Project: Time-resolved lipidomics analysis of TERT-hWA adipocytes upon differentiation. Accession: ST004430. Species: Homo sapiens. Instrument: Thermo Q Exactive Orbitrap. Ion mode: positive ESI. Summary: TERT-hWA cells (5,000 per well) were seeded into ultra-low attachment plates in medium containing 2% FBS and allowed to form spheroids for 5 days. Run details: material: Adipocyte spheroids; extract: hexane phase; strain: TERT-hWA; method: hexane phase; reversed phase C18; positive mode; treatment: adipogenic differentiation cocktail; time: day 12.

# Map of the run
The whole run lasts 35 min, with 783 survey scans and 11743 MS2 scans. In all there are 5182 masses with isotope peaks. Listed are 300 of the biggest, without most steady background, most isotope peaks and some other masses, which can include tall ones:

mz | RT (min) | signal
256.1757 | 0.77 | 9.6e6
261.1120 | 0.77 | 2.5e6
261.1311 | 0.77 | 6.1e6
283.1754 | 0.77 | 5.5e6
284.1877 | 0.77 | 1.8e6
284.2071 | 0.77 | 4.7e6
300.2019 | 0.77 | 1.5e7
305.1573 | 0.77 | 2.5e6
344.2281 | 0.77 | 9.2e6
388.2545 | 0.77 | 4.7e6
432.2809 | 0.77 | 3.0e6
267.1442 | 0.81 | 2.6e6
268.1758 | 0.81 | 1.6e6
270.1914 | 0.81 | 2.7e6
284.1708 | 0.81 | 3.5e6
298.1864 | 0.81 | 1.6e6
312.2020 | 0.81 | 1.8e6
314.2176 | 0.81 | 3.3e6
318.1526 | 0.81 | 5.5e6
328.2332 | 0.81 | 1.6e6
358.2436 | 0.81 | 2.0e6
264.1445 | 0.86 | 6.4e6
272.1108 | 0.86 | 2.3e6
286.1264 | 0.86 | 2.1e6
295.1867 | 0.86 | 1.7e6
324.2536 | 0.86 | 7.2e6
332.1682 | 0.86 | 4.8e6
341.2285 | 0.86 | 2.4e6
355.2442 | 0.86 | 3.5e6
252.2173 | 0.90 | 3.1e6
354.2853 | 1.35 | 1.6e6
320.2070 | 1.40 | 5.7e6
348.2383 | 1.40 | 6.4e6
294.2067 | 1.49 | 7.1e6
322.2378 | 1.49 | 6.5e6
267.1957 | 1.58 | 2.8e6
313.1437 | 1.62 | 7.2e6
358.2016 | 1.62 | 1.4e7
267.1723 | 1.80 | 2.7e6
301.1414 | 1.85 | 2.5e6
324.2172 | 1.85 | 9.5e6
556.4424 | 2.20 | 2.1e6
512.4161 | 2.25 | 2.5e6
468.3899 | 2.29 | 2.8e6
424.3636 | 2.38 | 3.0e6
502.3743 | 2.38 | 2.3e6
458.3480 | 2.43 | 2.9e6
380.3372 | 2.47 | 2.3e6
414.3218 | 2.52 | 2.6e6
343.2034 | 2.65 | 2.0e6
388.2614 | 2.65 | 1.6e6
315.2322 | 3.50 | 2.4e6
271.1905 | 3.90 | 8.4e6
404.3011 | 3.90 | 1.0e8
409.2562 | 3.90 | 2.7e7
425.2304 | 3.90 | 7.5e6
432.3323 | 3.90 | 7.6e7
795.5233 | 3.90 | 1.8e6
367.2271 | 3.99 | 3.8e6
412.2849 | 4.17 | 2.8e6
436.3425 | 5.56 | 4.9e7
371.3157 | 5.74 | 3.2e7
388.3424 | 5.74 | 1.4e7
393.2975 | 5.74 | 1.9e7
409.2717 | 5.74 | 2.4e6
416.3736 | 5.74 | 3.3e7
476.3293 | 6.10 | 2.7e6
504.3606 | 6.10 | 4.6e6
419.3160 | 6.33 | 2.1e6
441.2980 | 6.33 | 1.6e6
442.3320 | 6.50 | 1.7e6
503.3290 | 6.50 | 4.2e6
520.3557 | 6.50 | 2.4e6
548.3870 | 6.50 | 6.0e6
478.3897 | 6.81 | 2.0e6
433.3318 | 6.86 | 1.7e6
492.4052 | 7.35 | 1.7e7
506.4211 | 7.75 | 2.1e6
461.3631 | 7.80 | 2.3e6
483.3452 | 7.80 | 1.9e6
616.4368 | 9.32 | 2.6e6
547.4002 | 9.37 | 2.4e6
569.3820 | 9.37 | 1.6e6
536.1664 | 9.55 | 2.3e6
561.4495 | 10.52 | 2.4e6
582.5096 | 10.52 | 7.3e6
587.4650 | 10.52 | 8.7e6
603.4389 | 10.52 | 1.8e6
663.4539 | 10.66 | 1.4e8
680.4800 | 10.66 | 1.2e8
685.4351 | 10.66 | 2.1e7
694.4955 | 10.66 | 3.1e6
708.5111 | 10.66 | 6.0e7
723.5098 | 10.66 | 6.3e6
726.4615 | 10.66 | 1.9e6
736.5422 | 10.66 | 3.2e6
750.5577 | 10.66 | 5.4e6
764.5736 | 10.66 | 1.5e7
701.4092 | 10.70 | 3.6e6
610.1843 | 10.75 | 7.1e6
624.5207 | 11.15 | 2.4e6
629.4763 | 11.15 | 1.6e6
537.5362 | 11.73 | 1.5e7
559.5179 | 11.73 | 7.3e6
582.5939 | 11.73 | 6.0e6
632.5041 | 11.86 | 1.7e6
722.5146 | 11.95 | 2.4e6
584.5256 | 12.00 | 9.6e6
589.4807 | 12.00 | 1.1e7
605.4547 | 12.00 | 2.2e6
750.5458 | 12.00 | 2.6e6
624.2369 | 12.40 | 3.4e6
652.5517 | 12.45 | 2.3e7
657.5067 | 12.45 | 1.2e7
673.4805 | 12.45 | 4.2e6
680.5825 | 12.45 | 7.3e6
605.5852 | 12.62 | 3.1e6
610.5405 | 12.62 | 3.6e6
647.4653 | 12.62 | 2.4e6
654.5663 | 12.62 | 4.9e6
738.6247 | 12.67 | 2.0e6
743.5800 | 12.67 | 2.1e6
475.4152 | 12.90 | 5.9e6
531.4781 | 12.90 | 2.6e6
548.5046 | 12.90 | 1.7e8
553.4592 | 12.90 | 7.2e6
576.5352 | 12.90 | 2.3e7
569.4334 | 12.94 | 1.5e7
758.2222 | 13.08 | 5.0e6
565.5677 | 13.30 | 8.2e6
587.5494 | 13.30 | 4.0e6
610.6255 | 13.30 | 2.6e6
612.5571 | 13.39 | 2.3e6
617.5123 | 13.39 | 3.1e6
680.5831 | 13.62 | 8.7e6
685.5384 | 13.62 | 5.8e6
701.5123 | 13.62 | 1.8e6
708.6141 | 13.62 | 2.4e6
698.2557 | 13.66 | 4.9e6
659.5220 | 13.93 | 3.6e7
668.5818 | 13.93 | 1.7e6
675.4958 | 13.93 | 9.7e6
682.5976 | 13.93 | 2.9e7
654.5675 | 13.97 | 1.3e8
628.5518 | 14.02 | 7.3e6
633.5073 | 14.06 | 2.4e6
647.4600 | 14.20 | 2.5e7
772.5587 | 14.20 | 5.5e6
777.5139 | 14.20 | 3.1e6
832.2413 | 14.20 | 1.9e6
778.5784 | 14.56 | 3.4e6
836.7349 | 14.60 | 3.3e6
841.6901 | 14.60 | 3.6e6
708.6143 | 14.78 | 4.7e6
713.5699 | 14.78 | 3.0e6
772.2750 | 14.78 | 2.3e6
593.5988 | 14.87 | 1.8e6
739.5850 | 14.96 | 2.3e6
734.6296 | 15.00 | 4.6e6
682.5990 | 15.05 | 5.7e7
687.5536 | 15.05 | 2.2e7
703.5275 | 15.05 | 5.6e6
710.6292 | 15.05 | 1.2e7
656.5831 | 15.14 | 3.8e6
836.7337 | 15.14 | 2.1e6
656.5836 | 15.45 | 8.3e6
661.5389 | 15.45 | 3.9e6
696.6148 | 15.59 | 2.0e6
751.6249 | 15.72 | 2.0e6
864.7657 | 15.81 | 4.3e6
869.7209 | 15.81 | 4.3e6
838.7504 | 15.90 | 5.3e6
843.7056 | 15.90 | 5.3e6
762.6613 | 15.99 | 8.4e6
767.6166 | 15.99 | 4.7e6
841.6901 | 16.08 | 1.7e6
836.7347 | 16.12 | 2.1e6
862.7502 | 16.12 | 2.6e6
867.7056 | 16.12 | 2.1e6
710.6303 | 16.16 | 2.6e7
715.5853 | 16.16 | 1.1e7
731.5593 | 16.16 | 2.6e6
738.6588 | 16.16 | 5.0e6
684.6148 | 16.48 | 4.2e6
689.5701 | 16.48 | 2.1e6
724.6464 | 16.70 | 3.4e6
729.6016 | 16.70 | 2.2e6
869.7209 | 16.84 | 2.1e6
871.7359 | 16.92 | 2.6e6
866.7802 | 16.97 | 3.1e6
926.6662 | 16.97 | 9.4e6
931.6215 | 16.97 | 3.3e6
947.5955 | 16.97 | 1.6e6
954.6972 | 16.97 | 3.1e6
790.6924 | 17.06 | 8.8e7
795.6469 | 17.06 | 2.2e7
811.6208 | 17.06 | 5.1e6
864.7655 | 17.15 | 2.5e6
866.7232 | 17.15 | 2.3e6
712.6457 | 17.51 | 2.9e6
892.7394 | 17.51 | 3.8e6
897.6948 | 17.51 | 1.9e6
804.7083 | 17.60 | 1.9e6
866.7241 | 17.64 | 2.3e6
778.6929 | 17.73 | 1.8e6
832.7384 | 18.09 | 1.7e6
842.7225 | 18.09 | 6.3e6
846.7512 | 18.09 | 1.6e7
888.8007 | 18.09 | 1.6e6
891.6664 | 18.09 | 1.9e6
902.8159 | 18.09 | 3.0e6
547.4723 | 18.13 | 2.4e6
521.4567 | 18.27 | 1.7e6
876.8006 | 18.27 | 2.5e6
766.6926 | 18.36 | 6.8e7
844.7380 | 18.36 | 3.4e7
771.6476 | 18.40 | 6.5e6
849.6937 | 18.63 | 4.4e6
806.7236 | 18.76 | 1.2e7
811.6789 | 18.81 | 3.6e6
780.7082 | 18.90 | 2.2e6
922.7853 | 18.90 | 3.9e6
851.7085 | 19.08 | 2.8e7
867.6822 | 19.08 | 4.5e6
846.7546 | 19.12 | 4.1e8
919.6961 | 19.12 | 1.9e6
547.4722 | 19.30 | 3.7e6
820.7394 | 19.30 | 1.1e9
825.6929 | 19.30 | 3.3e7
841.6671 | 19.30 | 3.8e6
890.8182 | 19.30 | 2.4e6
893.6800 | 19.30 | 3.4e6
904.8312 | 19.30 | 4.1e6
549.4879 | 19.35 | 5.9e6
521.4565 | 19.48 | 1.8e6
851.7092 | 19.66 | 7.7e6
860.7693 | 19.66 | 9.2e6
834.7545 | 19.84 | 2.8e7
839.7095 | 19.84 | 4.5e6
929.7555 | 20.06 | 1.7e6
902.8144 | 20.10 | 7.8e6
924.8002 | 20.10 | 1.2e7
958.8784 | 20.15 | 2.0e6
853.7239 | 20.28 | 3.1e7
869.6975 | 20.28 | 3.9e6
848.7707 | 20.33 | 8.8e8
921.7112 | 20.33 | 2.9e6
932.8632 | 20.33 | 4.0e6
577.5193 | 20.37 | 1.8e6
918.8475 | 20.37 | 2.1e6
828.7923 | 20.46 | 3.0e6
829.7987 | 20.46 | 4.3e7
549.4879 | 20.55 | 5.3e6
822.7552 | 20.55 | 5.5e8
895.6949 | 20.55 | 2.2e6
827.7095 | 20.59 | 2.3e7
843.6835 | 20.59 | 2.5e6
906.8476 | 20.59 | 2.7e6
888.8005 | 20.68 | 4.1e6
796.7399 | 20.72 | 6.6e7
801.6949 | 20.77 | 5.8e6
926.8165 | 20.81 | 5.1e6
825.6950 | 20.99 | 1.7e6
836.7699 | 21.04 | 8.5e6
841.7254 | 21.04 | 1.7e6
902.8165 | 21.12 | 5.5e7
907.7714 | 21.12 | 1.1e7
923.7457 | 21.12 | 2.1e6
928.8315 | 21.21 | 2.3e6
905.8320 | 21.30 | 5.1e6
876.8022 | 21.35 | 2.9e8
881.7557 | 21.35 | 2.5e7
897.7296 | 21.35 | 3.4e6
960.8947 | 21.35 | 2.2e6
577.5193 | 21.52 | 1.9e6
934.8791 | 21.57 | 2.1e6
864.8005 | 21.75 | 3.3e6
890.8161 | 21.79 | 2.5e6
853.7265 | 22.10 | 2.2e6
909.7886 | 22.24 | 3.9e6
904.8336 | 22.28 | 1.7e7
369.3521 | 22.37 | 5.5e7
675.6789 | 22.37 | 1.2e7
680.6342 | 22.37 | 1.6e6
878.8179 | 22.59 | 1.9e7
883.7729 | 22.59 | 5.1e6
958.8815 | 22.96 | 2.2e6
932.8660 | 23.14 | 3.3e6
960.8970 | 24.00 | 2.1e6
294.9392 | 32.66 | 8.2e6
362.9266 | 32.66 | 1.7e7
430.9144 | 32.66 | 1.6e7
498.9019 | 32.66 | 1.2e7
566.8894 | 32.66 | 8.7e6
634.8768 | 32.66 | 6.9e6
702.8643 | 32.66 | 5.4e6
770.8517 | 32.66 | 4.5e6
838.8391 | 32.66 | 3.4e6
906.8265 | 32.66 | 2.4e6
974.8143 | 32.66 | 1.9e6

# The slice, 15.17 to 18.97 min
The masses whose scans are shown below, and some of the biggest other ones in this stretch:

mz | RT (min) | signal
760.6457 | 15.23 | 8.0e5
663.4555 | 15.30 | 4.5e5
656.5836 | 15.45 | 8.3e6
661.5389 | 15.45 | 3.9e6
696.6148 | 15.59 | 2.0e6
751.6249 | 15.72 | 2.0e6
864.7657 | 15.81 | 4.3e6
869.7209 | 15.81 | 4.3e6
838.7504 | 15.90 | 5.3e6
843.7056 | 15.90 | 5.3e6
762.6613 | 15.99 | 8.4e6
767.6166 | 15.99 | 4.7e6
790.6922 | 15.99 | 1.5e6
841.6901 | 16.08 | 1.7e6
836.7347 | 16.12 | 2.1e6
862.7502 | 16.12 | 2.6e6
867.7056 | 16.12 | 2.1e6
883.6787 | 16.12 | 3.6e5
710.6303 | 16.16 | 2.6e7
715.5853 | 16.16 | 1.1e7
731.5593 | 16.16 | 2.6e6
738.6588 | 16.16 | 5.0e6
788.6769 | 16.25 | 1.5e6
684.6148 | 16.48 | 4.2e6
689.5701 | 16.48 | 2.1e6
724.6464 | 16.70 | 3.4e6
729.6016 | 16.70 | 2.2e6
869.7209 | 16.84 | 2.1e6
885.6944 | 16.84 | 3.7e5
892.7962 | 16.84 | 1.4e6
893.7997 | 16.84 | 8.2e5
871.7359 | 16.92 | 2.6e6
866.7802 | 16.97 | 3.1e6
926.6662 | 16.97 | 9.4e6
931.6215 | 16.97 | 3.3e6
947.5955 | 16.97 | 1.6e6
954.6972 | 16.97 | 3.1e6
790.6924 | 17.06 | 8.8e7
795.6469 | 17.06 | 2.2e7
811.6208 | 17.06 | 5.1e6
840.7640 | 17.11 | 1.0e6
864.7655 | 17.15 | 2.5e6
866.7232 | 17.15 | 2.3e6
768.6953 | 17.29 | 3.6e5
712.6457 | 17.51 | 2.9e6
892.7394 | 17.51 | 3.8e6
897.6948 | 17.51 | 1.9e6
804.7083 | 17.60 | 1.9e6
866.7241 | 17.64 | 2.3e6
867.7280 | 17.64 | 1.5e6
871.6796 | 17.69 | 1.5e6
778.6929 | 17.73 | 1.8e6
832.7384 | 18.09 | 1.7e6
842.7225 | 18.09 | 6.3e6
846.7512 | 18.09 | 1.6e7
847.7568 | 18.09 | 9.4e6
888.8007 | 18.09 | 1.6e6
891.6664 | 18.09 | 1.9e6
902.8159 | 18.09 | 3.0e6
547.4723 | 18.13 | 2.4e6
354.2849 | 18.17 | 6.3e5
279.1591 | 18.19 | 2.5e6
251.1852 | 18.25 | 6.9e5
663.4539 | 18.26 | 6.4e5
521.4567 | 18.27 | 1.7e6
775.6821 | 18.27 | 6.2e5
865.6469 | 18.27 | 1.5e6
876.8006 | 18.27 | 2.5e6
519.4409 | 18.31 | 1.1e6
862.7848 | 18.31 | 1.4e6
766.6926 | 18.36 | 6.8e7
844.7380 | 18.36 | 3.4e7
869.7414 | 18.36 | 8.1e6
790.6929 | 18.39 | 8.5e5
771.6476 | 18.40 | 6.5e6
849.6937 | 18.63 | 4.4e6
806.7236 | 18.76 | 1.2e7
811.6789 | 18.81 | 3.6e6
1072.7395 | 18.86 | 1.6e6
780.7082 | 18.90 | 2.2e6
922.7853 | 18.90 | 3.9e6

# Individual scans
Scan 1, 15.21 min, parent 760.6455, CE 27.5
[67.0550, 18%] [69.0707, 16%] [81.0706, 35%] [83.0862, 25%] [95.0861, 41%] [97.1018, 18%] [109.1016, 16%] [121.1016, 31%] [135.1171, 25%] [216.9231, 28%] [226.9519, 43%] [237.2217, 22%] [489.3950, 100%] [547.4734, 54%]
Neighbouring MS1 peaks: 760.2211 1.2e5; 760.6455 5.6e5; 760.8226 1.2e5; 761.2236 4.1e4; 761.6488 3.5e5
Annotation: Lipid: TG 44:4 (C47H82O6, [M+NH4]+).
Peak formulas, by exact mass: 67.0550 = C5H7+; 69.0707 = C5H9+; 81.0706 = C6H9+; 83.0862 = C6H11+; 95.0861 = C7H11+; 97.1018 = C7H13+; 109.1016 = C8H13+; 121.1016 = C9H13+; 135.1171 = C10H15+; 237.2217 = C16H29O+; 489.3950 = C31H53O4+; 547.4734 = C35H63O4+

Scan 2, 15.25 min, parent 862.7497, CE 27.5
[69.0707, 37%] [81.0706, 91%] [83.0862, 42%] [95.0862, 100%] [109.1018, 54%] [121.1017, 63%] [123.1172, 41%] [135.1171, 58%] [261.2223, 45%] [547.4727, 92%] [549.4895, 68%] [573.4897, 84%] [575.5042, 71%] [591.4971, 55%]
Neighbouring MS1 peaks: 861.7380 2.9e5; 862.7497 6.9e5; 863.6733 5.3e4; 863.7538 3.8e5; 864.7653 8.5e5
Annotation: Best ion formula, uncertain: C53H100NO7+.
Peak formulas, by exact mass: 69.0707 = C5H9+; 81.0706 = C6H9+; 83.0862 = C6H11+; 95.0862 = C7H11+; 109.1018 = C8H13+; 121.1017 = C9H13+; 123.1172 = C9H15+; 135.1171 = C10H15+; 261.2223 = C18H29O+; 547.4727 = C35H63O4+; 549.4895 = C35H65O4+; 573.4897 = C37H65O4+; 575.5042 = C37H67O4+

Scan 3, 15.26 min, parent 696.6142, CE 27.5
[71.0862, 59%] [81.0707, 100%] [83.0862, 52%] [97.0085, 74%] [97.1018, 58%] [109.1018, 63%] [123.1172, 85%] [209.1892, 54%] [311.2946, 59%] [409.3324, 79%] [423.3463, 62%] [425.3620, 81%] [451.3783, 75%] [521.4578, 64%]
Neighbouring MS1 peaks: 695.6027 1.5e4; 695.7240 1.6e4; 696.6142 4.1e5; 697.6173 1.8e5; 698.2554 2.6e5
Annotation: Best ion formula, uncertain: C42H82NO6+. Confidence 0.84.
Peak formulas, by exact mass: 71.0862 = C5H11+; 81.0707 = C6H9+; 83.0862 = C6H11+; 97.1018 = C7H13+; 109.1018 = C8H13+; 123.1172 = C9H15+; 311.2946 = C20H39O2+; 409.3324 = C25H45O4+; 451.3783 = C28H51O4+; 521.4578 = C33H61O4+

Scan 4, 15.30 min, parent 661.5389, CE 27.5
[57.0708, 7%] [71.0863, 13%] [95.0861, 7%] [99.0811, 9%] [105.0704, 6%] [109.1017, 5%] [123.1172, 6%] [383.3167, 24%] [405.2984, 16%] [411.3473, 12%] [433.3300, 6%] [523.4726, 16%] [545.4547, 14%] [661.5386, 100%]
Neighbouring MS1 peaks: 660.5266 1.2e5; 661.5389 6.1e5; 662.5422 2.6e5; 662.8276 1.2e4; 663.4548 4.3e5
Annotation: Best ion formula, uncertain: C39H74NaO6+.
Peak formulas, by exact mass: 57.0708 = C4H9+; 71.0863 = C5H11+; 95.0861 = C7H11+; 99.0811 = C6H11O+; 105.0704 = C8H9+; 109.1017 = C8H13+; 123.1172 = C9H15+; 405.2984 = C23H42NaO4+; 433.3300 = C25H46NaO4+; 545.4547 = C33H62NaO4+; 661.5386 = precursor

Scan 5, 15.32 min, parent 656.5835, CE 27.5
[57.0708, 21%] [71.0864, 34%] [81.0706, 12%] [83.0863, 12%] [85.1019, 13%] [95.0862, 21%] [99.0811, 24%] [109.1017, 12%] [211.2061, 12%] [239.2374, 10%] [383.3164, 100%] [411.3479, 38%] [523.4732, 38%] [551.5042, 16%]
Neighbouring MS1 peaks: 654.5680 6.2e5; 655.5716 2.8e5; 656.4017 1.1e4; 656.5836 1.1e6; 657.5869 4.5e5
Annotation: triacylglycerol; TG 36:0; C39H74O6; [M+NH4]+.
Peak formulas, by exact mass: 57.0708 = C4H9+; 71.0864 = C5H11+; 81.0706 = C6H9+; 83.0863 = C6H11+; 85.1019 = C6H13+; 95.0862 = C7H11+; 99.0811 = C6H11O+; 109.1017 = C8H13+; 211.2061 = C14H27O+; 239.2374 = C16H31O+; 383.3164 = C23H43O4+; 411.3479 = C25H47O4+; 523.4732 = C33H63O4+; 551.5042 = C35H67O4+

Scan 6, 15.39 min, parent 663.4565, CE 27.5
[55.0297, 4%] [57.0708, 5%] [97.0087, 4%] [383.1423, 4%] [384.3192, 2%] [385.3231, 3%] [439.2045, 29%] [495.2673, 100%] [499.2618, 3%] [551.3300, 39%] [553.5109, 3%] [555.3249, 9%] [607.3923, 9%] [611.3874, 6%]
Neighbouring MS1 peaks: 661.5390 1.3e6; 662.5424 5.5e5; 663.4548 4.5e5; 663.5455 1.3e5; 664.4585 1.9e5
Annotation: C42H63O4P, seen as [M+H]+. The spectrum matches Tris(2,4-di-tert-butylphenyl)phosphate, CC(C)(C)c1ccc(OP(=O)(Oc2ccc(C(C)(C)C)cc2C(C)(C)C)Oc2ccc(C(C)(C)C)cc2C(C)(C)C)c(C(C)(C)C)c1 (MSI level 2).
Peak formulas, by exact mass: 383.1423 = C22H24O4P+; 439.2045 = C26H32O4P+; 495.2673 = C30H40O4P+; 551.3300 = C34H48O4P+; 607.3923 = C38H56O4P+ (loss of C4H8)

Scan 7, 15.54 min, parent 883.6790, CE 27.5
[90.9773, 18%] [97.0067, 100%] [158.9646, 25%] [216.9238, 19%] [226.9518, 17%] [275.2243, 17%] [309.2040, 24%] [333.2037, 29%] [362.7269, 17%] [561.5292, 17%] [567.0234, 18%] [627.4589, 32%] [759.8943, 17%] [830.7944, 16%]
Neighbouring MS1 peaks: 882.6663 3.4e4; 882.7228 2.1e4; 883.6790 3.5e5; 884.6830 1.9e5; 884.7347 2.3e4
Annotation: This mass peaks at the same time as that of scan 2, and together they fit one molecule, C53H96O7, as [M+NH4]+ there and [M+K]+ here. So this ion is probably C53H96KO7+.

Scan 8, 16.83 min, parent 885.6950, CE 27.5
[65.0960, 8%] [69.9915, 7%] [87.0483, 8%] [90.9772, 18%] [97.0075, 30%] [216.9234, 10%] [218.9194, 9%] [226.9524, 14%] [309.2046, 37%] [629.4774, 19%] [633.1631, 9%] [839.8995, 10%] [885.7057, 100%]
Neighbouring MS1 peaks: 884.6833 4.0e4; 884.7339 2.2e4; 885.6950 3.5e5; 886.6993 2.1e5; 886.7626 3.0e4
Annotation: The ion is C53H98KO7+. This ion alone may not settle the call.

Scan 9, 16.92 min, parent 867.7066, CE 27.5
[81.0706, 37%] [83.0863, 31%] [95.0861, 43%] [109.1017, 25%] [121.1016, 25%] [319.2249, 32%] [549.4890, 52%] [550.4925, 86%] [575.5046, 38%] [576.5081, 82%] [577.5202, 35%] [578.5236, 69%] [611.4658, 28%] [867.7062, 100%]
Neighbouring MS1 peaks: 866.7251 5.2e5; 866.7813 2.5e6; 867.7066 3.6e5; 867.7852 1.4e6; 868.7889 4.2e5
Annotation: This mass peaks at the same time as that of scan 2, and together they fit one molecule, C53H96O7, as [M+NH4]+ there and [M+Na]+ here. That would make the ion C53H96NaO7+.
Peak formulas, by exact mass: 81.0706 = C6H9+; 83.0863 = C6H11+; 95.0861 = C7H11+; 109.1017 = C8H13+; 121.1016 = C9H13+; 319.2249 = C18H32NaO3+; 611.4658 = C37H64NaO5+; 867.7062 = precursor

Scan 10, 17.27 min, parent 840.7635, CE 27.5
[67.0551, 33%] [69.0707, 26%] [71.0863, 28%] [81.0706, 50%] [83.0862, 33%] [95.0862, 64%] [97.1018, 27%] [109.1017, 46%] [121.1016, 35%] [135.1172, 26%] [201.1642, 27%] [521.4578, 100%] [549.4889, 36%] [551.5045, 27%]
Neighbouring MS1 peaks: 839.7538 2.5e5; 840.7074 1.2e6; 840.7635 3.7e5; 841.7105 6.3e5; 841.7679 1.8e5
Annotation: Best ion formula, uncertain: C51H102NO7+. This scan alone may not settle the call. Confidence 0.90. The spectrum may be mixed.
Peak formulas, by exact mass: 67.0551 = C5H7+; 69.0707 = C5H9+; 71.0863 = C5H11+; 81.0706 = C6H9+; 83.0862 = C6H11+; 95.0862 = C7H11+; 97.1018 = C7H13+; 109.1017 = C8H13+; 121.1016 = C9H13+; 135.1172 = C10H15+; 201.1642 = C15H21+; 551.5045 = C35H67O4+

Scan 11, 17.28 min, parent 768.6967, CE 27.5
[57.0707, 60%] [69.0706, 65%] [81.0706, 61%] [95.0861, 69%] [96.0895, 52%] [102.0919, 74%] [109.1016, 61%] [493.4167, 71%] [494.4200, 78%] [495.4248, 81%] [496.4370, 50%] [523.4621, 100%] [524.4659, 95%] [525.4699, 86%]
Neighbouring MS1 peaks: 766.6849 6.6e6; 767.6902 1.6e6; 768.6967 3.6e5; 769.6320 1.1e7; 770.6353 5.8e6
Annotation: By mass alone: 109.1016 C8H13+, 102.0919 C5H12NO+, 95.0861 C7H11+, 81.0706 C6H9+, 69.0706 C5H9+, 57.0707 C4H9+.

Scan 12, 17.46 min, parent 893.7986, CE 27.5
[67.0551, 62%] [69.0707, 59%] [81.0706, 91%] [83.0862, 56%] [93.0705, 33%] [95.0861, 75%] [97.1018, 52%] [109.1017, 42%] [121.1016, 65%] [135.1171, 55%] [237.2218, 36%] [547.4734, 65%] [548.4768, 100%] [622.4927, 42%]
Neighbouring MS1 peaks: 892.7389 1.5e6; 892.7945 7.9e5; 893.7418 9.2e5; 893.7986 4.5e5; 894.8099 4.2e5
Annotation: Best ion formula, uncertain: C55H106NO7+. The selected precursor is its M+1 isotope peak. Confidence 0.85. The spectrum may be mixed.

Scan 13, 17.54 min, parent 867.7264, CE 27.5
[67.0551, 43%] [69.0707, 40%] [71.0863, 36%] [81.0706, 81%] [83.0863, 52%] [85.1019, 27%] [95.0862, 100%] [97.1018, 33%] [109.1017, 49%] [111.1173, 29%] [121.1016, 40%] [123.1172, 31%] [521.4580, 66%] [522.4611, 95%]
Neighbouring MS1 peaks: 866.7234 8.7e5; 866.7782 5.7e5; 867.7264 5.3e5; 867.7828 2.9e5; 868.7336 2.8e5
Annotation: Best ion formula, uncertain: C55H96NO6+.

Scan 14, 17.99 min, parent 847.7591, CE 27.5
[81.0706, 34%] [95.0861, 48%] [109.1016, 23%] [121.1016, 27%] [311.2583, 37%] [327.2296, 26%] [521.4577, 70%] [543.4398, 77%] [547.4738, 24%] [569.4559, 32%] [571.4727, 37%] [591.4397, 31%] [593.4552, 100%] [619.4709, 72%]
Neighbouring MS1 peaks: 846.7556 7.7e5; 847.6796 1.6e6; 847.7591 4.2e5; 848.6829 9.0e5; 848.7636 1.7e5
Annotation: Best ion formula, uncertain: C53H100NO6+. The selected precursor is its M+1 isotope peak. Confidence 0.86. The spectrum may be mixed.

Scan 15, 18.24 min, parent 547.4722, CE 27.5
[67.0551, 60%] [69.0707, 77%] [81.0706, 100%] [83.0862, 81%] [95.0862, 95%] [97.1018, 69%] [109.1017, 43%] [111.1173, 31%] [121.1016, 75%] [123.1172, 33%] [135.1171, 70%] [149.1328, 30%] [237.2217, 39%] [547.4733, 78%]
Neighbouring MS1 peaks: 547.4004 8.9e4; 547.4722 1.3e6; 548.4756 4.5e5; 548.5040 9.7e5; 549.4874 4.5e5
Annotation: The ion is C35H63O4+. Confidence 0.99. Likely class: Glycerolipids.
Peak formulas, by exact mass: 67.0551 = C5H7+; 69.0707 = C5H9+; 81.0706 = C6H9+; 83.0862 = C6H11+; 95.0862 = C7H11+; 97.1018 = C7H13+; 109.1017 = C8H13+; 111.1173 = C8H15+; 121.1016 = C9H13+; 123.1172 = C9H15+; 135.1171 = C10H15+; 149.1328 = C11H17+; 237.2217 = C16H29O+; 547.4733 = precursor

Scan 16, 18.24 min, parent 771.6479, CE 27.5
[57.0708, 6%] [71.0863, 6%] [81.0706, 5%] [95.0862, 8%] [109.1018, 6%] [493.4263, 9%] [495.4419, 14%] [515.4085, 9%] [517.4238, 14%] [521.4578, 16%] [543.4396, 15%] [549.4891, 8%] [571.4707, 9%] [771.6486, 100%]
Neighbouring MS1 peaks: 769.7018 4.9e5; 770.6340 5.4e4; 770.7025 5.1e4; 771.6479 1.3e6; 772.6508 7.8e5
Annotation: Ion C47H88NaO6+, likely [M+Na]+ of C47H88O6; structure open. Confidence 0.96. Likely class: Glycerolipids.
Peak formulas, by exact mass: 57.0708 = C4H9+; 71.0863 = C5H11+; 81.0706 = C6H9+; 95.0862 = C7H11+; 109.1018 = C8H13+; 515.4085 = C31H56NaO4+; 517.4238 = C31H58NaO4+; 543.4396 = C33H60NaO4+; 571.4707 = C35H64NaO4+; 771.6486 = precursor

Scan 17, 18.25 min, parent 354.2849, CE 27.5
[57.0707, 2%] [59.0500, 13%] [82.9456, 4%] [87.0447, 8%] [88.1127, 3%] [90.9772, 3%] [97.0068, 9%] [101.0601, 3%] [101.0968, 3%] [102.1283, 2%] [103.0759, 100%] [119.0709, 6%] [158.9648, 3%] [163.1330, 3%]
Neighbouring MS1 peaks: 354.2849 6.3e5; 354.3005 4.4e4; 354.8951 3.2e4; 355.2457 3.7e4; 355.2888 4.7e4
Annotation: Ion C17H40NO6+, likely [M+NH4]+ of C17H36O6; structure open. Confidence 0.92.
Peak formulas, by exact mass: 59.0500 = C3H7O+; 87.0447 = C4H7O2+; 103.0759 = C5H11O2+; 119.0709 = C5H11O3+
Candidates for C17H36O6 [M+NH4]+, with the chance of each: CCCCOCCOCCOCOCCOCCOCCCC 24%; not listed 76%

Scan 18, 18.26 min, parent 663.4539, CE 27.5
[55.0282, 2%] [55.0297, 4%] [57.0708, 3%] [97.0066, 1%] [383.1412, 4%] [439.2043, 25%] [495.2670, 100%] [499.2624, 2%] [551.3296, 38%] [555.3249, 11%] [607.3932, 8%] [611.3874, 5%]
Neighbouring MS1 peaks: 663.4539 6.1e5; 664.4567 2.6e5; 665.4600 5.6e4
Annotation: [M+H]+, C42H63O4P, CC(C)(C)c1ccc(OP(=O)(Oc2ccc(C(C)(C)C)cc2C(C)(C)C)Oc2ccc(C(C)(C)C)cc2C(C)(C)C)c(C(C)(C)C)c1, Tris(2,4-di-tert-butylphenyl)phosphate [level 2].
Peak formulas, by exact mass: 383.1412 = C22H24O4P+; 439.2043 = C26H32O4P+; 495.2670 = C30H40O4P+; 551.3296 = C34H48O4P+; 607.3932 = C38H56O4P+ (loss of C4H8)

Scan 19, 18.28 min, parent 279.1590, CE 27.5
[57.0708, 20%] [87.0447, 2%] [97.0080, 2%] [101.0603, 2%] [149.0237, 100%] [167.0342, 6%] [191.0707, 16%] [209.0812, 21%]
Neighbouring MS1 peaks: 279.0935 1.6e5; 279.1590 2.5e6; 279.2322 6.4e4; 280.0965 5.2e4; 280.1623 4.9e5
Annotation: Ion C16H23O4+, likely [M+H]+ of C16H22O4; structure open. Confidence 0.96.
Peak formulas, by exact mass: 57.0708 = C4H9+; 149.0237 = C8H5O3+; 167.0342 = C8H7O4+; 191.0707 = C11H11O3+ (loss of C5H12O); 209.0812 = C11H13O4+ (loss of C5H10)
Candidates for C16H22O4 [M+H]+, with the chance of each: 2-O-pentan-2-yl 1-O-propyl benzene-1,2-dicarboxylate, CCCOC(=O)c1ccccc1C(=O)OC(C)CCC 6%; Dibutyl phthalate, CCCCOC(=O)c1ccccc1C(=O)OCCCC 4%; Diisobutyl phthalate, CC(C)COC(=O)c1ccccc1C(=O)OCC(C)C 3%; not listed 87%

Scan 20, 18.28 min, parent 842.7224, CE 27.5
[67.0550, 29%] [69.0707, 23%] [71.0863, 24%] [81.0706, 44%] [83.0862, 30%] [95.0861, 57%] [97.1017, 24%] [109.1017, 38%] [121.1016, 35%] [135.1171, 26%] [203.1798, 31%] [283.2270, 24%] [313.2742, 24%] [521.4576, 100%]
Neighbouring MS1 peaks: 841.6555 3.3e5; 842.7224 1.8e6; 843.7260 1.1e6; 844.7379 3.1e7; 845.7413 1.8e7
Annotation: Best ion formula, uncertain: C53H96NO6+.
Peak formulas, by exact mass: 67.0550 = C5H7+; 69.0707 = C5H9+; 71.0863 = C5H11+; 81.0706 = C6H9+; 83.0862 = C6H11+; 95.0861 = C7H11+; 97.1017 = C7H13+; 109.1017 = C8H13+; 121.1016 = C9H13+; 135.1171 = C10H15+; 203.1798 = C15H23+; 283.2270 = C17H31O3+; 313.2742 = C19H37O3+; 521.4576 = C33H61O4+

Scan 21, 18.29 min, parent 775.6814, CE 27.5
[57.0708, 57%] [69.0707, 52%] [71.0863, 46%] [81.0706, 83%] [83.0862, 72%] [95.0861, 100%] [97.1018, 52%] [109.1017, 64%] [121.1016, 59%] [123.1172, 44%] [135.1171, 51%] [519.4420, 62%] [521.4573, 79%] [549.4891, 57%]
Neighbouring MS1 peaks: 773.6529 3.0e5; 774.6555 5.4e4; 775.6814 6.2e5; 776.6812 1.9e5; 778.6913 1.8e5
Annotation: Ion C49H91O6+, likely [M+H]+ of C49H90O6; structure open. Confidence 0.95.
Peak formulas, by exact mass: 57.0708 = C4H9+; 69.0707 = C5H9+; 71.0863 = C5H11+; 81.0706 = C6H9+; 83.0862 = C6H11+; 95.0861 = C7H11+; 97.1018 = C7H13+; 109.1017 = C8H13+; 121.1016 = C9H13+; 123.1172 = C9H15+; 135.1171 = C10H15+; 519.4420 = C33H59O4+; 521.4573 = C33H61O4+; 549.4891 = C35H65O4+

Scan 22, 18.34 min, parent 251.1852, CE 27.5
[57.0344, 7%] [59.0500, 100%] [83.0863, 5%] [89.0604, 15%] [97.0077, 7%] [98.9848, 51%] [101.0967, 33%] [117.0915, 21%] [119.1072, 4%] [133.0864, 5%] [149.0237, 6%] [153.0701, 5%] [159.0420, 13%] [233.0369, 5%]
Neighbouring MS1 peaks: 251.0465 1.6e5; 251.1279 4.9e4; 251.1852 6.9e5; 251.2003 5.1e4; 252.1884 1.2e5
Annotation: Ion C12H27O5+, likely [M+H]+ of C12H26O5; structure open. Confidence 0.98. Likely class: Organooxygen compounds.
Peak formulas, by exact mass: 57.0344 = C3H5O+; 59.0500 = C3H7O+; 83.0863 = C6H11+; 89.0604 = C4H9O2+; 101.0967 = C6H13O+; 117.0915 = C6H13O2+; 133.0864 = C6H13O3+
Candidates for C12H26O5 [M+H]+, with the chance of each: Tetrapropylene glycol, CC(O)COC(C)COC(C)COC(C)CO 31%; 1-[2-[2-(2-hydroxypropoxy)propoxy]propoxy]propan-2-ol, CC(O)COCC(C)OCC(C)OCC(C)O 6%; 3-[3-[3-(3-hydroxypropoxy)propoxy]propoxy]propan-1-ol, OCCCOCCCOCCCOCCCO 5%; CC(O)COC(C)COCC(C)OCC(C)O 3%; not listed 55%

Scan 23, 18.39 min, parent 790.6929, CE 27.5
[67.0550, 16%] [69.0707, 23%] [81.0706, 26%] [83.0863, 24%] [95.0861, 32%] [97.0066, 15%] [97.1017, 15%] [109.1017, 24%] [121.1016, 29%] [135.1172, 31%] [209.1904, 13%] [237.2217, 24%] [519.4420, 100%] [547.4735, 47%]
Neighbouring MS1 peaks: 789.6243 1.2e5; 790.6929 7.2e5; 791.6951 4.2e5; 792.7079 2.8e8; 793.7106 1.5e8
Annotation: triacylglycerol; TG 46:3; C49H88O6; [M+NH4]+. Sum composition; the individual chains are not resolved.
Peak formulas, by exact mass: 67.0550 = C5H7+; 69.0707 = C5H9+; 81.0706 = C6H9+; 83.0863 = C6H11+; 95.0861 = C7H11+; 97.1017 = C7H13+; 109.1017 = C8H13+; 121.1016 = C9H13+; 135.1172 = C10H15+; 209.1904 = C14H25O+; 237.2217 = C16H29O+; 519.4420 = C33H59O4+; 547.4735 = C35H63O4+

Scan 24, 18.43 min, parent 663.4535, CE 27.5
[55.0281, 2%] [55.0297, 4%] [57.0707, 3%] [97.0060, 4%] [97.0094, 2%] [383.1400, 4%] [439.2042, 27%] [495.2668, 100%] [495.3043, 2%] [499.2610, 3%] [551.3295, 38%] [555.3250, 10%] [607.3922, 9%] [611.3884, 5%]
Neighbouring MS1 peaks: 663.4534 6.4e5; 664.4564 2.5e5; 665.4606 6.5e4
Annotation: Neutral formula C42H63O4P ([M+H]+); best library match Tris(2,4-di-tert-butylphenyl)phosphate, SMILES CC(C)(C)c1ccc(OP(=O)(Oc2ccc(C(C)(C)C)cc2C(C)(C)C)Oc2ccc(C(C)(C)C)cc2C(C)(C)C)c(C(C)(C)C)c1. Class: Organic acids and derivatives / Organic phosphoric acids and derivatives.
Peak formulas, by exact mass: 439.2042 = C26H32O4P+; 495.2668 = C30H40O4P+; 551.3295 = C34H48O4P+; 607.3922 = C38H56O4P+ (loss of C4H8)

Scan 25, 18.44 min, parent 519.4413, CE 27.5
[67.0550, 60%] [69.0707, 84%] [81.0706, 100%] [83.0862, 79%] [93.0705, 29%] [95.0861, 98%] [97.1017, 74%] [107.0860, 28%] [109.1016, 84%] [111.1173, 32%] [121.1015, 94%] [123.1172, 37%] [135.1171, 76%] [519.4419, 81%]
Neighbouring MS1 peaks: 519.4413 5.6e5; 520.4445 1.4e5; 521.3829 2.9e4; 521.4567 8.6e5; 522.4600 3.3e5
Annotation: Comes out with scan 21, whose fragments include this mass, so it may be a piece formed before the scan. Without that clue: The ion is C33H59O4+. Confidence 0.93. Likely class: Glycerolipids.
Peak formulas, by exact mass: 67.0550 = C5H7+; 69.0707 = C5H9+; 81.0706 = C6H9+; 83.0862 = C6H11+; 93.0705 = C7H9+; 95.0861 = C7H11+; 97.1017 = C7H13+; 107.0860 = C8H11+; 109.1016 = C8H13+; 111.1173 = C8H15+; 121.1015 = C9H13+; 123.1172 = C9H15+; 135.1171 = C10H15+; 519.4419 = precursor

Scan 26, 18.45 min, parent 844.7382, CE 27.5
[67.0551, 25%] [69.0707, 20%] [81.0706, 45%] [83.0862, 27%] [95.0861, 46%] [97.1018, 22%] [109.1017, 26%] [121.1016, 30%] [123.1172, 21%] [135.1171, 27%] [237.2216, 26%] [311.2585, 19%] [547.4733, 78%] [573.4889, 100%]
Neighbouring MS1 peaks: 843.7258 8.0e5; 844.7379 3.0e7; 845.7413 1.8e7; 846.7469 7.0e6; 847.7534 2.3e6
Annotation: Level 3: TG 50:4 | C53H94O6 | [M+NH4]+.
Peak formulas, by exact mass: 67.0551 = C5H7+; 69.0707 = C5H9+; 81.0706 = C6H9+; 83.0862 = C6H11+; 95.0861 = C7H11+; 97.1018 = C7H13+; 109.1017 = C8H13+; 121.1016 = C9H13+; 123.1172 = C9H15+; 135.1171 = C10H15+; 237.2216 = C16H29O+; 311.2585 = C19H35O3+; 547.4733 = C35H63O4+; 573.4889 = C37H65O4+

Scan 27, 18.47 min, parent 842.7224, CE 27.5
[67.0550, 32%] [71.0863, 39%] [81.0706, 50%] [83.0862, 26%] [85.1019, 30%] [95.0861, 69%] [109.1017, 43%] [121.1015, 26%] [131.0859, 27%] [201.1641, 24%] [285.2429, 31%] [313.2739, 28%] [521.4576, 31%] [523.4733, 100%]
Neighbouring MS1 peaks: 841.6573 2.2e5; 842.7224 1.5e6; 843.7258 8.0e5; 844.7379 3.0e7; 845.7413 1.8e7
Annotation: Ion C53H96NO6+, likely [M+NH4]+ of C53H92O6; structure open. Confidence 0.97.
Peak formulas, by exact mass: 67.0550 = C5H7+; 71.0863 = C5H11+; 81.0706 = C6H9+; 83.0862 = C6H11+; 85.1019 = C6H13+; 95.0861 = C7H11+; 109.1017 = C8H13+; 121.1015 = C9H13+; 131.0859 = C10H11+; 201.1641 = C15H21+; 285.2429 = C17H33O3+; 313.2739 = C19H37O3+; 521.4576 = C33H61O4+; 523.4733 = C33H63O4+

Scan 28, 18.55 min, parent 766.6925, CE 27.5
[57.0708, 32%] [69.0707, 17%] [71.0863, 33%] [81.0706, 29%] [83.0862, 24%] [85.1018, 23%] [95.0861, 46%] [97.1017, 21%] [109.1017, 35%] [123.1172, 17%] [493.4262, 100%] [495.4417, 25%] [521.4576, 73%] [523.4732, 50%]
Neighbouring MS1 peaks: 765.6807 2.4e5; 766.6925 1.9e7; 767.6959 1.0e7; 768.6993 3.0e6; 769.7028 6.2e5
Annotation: This mass peaks at the same time as that of scan 16, and together they fit one molecule, C47H88O6, as [M+Na]+ there and [M+NH4]+ here. Lipid: TG 44:1 (C47H88O6, [M+NH4]+). Sum composition; the individual chains are not resolved.
Peak formulas, by exact mass: 57.0708 = C4H9+; 69.0707 = C5H9+; 71.0863 = C5H11+; 81.0706 = C6H9+; 83.0862 = C6H11+; 85.1018 = C6H13+; 95.0861 = C7H11+; 97.1017 = C7H13+; 109.1017 = C8H13+; 123.1172 = C9H15+; 493.4262 = C31H57O4+; 495.4417 = C31H59O4+; 521.4576 = C33H61O4+; 523.4732 = C33H63O4+

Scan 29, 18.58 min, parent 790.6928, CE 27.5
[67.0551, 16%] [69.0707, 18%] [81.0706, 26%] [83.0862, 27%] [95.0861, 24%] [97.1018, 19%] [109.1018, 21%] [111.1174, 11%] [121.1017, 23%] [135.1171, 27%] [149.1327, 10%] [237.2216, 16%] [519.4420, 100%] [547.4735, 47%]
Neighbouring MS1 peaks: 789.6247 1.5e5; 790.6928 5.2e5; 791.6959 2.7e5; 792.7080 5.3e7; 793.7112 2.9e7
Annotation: Lipid: TG 46:3 (C49H88O6, [M+NH4]+).
Peak formulas, by exact mass: 67.0551 = C5H7+; 69.0707 = C5H9+; 81.0706 = C6H9+; 83.0862 = C6H11+; 95.0861 = C7H11+; 97.1018 = C7H13+; 109.1018 = C8H13+; 111.1174 = C8H15+; 121.1017 = C9H13+; 135.1171 = C10H15+; 149.1327 = C11H17+; 237.2216 = C16H29O+; 519.4420 = C33H59O4+; 547.4735 = C35H63O4+

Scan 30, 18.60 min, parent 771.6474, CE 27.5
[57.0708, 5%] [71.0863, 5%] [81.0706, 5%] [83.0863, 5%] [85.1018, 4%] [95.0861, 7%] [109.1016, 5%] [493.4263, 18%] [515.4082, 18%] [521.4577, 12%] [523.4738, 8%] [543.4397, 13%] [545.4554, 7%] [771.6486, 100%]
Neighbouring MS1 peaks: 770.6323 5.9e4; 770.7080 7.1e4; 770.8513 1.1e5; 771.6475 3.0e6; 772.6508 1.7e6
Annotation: Comes out with scan 28, and the two masses fit one molecule, C47H88O6, as [M+NH4]+ there and [M+Na]+ here. The ion is then C47H88NaO6+.
Peak formulas, by exact mass: 57.0708 = C4H9+; 71.0863 = C5H11+; 81.0706 = C6H9+; 83.0863 = C6H11+; 85.1018 = C6H13+; 95.0861 = C7H11+; 109.1016 = C8H13+; 515.4082 = C31H56NaO4+; 543.4397 = C33H60NaO4+; 545.4554 = C33H62NaO4+; 771.6486 = precursor

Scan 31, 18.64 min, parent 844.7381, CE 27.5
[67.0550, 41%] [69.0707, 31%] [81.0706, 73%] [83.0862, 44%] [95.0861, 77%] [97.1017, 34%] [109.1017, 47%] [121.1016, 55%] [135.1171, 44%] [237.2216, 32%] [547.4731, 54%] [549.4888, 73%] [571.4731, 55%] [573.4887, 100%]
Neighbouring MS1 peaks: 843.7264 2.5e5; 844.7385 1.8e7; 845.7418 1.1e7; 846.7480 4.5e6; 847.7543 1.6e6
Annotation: triacylglycerol; TG 50:4; C53H94O6; [M+NH4]+.
Peak formulas, by exact mass: 67.0550 = C5H7+; 69.0707 = C5H9+; 81.0706 = C6H9+; 83.0862 = C6H11+; 95.0861 = C7H11+; 97.1017 = C7H13+; 109.1017 = C8H13+; 121.1016 = C9H13+; 135.1171 = C10H15+; 237.2216 = C16H29O+; 547.4731 = C35H63O4+; 549.4888 = C35H65O4+; 571.4731 = C37H63O4+; 573.4887 = C37H65O4+

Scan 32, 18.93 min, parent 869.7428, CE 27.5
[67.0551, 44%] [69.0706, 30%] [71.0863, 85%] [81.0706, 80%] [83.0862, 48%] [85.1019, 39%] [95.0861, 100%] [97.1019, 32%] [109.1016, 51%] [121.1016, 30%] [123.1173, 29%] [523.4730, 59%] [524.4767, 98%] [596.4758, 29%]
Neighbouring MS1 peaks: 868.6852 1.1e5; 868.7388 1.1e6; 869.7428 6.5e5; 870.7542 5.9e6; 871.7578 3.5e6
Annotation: Best ion formula, uncertain: C55H98NO6+.

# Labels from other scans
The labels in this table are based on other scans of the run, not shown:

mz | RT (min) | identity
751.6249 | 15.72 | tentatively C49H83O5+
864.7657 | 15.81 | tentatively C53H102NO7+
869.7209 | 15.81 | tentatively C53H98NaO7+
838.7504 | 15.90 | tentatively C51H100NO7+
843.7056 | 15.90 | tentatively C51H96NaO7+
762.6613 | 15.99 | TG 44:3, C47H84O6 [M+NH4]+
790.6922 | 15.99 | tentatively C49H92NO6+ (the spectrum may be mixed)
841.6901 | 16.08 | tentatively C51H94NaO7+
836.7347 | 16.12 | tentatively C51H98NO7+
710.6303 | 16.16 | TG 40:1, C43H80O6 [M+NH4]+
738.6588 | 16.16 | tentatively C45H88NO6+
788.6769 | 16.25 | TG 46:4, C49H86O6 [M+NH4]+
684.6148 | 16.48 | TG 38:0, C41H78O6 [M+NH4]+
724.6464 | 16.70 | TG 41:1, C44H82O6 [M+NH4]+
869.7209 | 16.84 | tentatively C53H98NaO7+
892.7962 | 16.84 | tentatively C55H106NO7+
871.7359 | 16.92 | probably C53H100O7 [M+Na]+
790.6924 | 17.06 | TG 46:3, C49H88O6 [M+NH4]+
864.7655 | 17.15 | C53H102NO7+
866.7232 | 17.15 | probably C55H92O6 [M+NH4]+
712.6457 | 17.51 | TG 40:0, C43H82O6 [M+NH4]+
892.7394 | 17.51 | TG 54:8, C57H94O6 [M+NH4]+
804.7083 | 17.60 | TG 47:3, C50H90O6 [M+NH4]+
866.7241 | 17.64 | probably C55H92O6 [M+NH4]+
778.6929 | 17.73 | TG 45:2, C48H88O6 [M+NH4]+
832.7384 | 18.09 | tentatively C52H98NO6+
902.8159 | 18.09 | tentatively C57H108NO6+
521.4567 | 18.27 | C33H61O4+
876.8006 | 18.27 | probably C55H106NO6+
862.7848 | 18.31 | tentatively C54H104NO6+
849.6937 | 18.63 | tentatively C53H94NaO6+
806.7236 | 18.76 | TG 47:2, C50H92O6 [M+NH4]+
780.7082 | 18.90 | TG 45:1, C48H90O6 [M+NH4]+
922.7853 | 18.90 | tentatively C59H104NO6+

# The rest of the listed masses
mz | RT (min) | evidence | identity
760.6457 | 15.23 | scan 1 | TG 44:4, C47H82O6 [M+NH4]+
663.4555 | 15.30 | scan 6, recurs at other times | putatively Tris(2,4-di-tert-butylphenyl)phosphate, C42H63O4P [M+H]+, usually a lab contaminant (perhaps background, or a peak's tail)
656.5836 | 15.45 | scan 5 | TG 36:0, C39H74O6 [M+NH4]+
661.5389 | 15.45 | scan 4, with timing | probably [M+Na]+ of the molecule that gives 656.5836 (TG 36:0)
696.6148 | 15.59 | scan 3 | tentatively C42H82NO6+
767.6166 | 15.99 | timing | probably [M+Na]+ of the molecule that gives 762.6613 (TG 44:3)
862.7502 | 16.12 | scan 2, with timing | probably [M+NH4]+ of the molecule that gives 867.7056 (C53H96O7)
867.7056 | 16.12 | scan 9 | probably C53H96NaO7+ (the spectrum may be mixed), which with 862.7502 and 883.6787 fits [M+Na]+ of C53H96O7
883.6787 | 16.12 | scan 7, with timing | probably [M+K]+ of the molecule that gives 867.7056 (C53H96O7)
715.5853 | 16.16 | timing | probably [M+Na]+ of the molecule that gives 710.6303 (TG 40:1)
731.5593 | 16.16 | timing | probably [M+K]+ of the molecule that gives 710.6303 (TG 40:1)
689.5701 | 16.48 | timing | probably [M+Na]+ of the molecule that gives 684.6148 (TG 38:0)
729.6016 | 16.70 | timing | probably [M+Na]+ of the molecule that gives 724.6464 (TG 41:1)
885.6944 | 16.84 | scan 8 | probably C53H98KO7+
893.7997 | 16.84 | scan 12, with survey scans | probably an isotope peak of 892.7962
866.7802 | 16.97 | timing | probably [M+NH4]+ of the molecule that gives 871.7359 (C53H100O7)
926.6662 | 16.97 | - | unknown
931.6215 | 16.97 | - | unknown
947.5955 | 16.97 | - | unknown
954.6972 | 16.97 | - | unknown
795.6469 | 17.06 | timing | probably [M+Na]+ of the molecule that gives 790.6924 (TG 46:3)
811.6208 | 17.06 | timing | probably [M+K]+ of the molecule that gives 790.6924 (TG 46:3)
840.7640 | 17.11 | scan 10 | tentatively C51H102NO7+ (the spectrum may be mixed)
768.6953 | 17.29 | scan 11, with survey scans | probably an isotope peak of 764.6770
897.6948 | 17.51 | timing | probably [M+Na]+ of the molecule that gives 892.7394 (TG 54:8)
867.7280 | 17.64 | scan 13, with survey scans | probably an isotope peak of 866.7241
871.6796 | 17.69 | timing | probably [M+Na]+ of the molecule that gives 866.7241 (C55H92O6)
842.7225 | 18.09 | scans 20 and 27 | probably C53H92O6 [M+NH4]+
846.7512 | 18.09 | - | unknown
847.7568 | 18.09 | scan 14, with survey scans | probably an isotope peak of 846.7512
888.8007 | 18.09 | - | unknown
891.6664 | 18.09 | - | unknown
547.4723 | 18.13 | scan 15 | C35H63O4+
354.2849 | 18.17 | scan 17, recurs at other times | probably C17H36O6 [M+NH4]+ (perhaps background, or a peak's tail)
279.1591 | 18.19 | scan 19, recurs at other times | probably C16H22O4 [M+H]+ (perhaps background, or a peak's tail)
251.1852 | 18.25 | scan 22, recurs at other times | probably C12H26O5 [M+H]+ (perhaps background, or a peak's tail)
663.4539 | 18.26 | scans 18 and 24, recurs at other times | putatively Tris(2,4-di-tert-butylphenyl)phosphate, C42H63O4P [M+H]+, usually a lab contaminant (perhaps background, or a peak's tail)
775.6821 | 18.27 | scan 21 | probably C49H90O6 [M+H]+
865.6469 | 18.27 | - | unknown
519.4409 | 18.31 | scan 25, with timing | C33H59O4+, probably an in-source fragment of the molecule that gives 775.6821 (C49H90O6)
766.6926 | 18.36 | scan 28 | TG 44:1, C47H88O6 [M+NH4]+
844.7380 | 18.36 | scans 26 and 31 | TG 50:4, C53H94O6 [M+NH4]+
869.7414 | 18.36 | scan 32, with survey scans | probably an isotope peak of 868.7380
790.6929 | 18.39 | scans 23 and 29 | TG 46:3, C49H88O6 [M+NH4]+
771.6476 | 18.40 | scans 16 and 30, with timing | probably [M+Na]+ of the molecule that gives 766.6926 (TG 44:1)
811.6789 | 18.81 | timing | probably [M+Na]+ of the molecule that gives 806.7236 (TG 47:2)
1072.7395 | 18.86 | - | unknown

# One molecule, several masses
- At 15.45 min, 2 masses probably come from one molecule, TG 36:0 (C39H74O6): 656.5836 [M+NH4]+ and 661.5389 [M+Na]+.
- At 15.99 min, 2 masses probably come from one molecule, TG 44:3 (C47H84O6): 762.6613 [M+NH4]+ and 767.6166 [M+Na]+.
- At 16.12 min, 3 masses probably come from one molecule, C53H96O7: 867.7056 [M+Na]+, 862.7502 [M+NH4]+ and 883.6787 [M+K]+.
- At 16.16 min, 3 masses probably come from one molecule, TG 40:1 (C43H80O6): 710.6303 [M+NH4]+, 715.5853 [M+Na]+ and 731.5593 [M+K]+.
- At 16.48 min, 2 masses probably come from one molecule, TG 38:0 (C41H78O6): 684.6148 [M+NH4]+ and 689.5701 [M+Na]+.
- At 16.70 min, 2 masses probably come from one molecule, TG 41:1 (C44H82O6): 724.6464 [M+NH4]+ and 729.6016 [M+Na]+.
- At 16.92 min, 2 masses probably come from one molecule, C53H100O7: 871.7359 [M+Na]+ and 866.7802 [M+NH4]+.
- At 17.06 min, 3 masses probably come from one molecule, TG 46:3 (C49H88O6): 790.6924 [M+NH4]+, 795.6469 [M+Na]+ and 811.6208 [M+K]+.
- At 17.51 min, 2 masses probably come from one molecule, TG 54:8 (C57H94O6): 892.7394 [M+NH4]+ and 897.6948 [M+Na]+.
- At 17.64 min, 2 masses probably come from one molecule, C55H92O6: 866.7241 [M+NH4]+ and 871.6796 [M+Na]+.
- At 18.27 min, 2 masses probably come from one molecule, C49H90O6: 775.6821 [M+H]+ and 519.4409 fragment.
- At 18.36 min, 2 masses probably come from one molecule, TG 44:1 (C47H88O6): 766.6926 [M+NH4]+ and 771.6476 [M+Na]+.
- At 18.76 min, 2 masses probably come from one molecule, TG 47:2 (C50H92O6): 806.7236 [M+NH4]+ and 811.6789 [M+Na]+.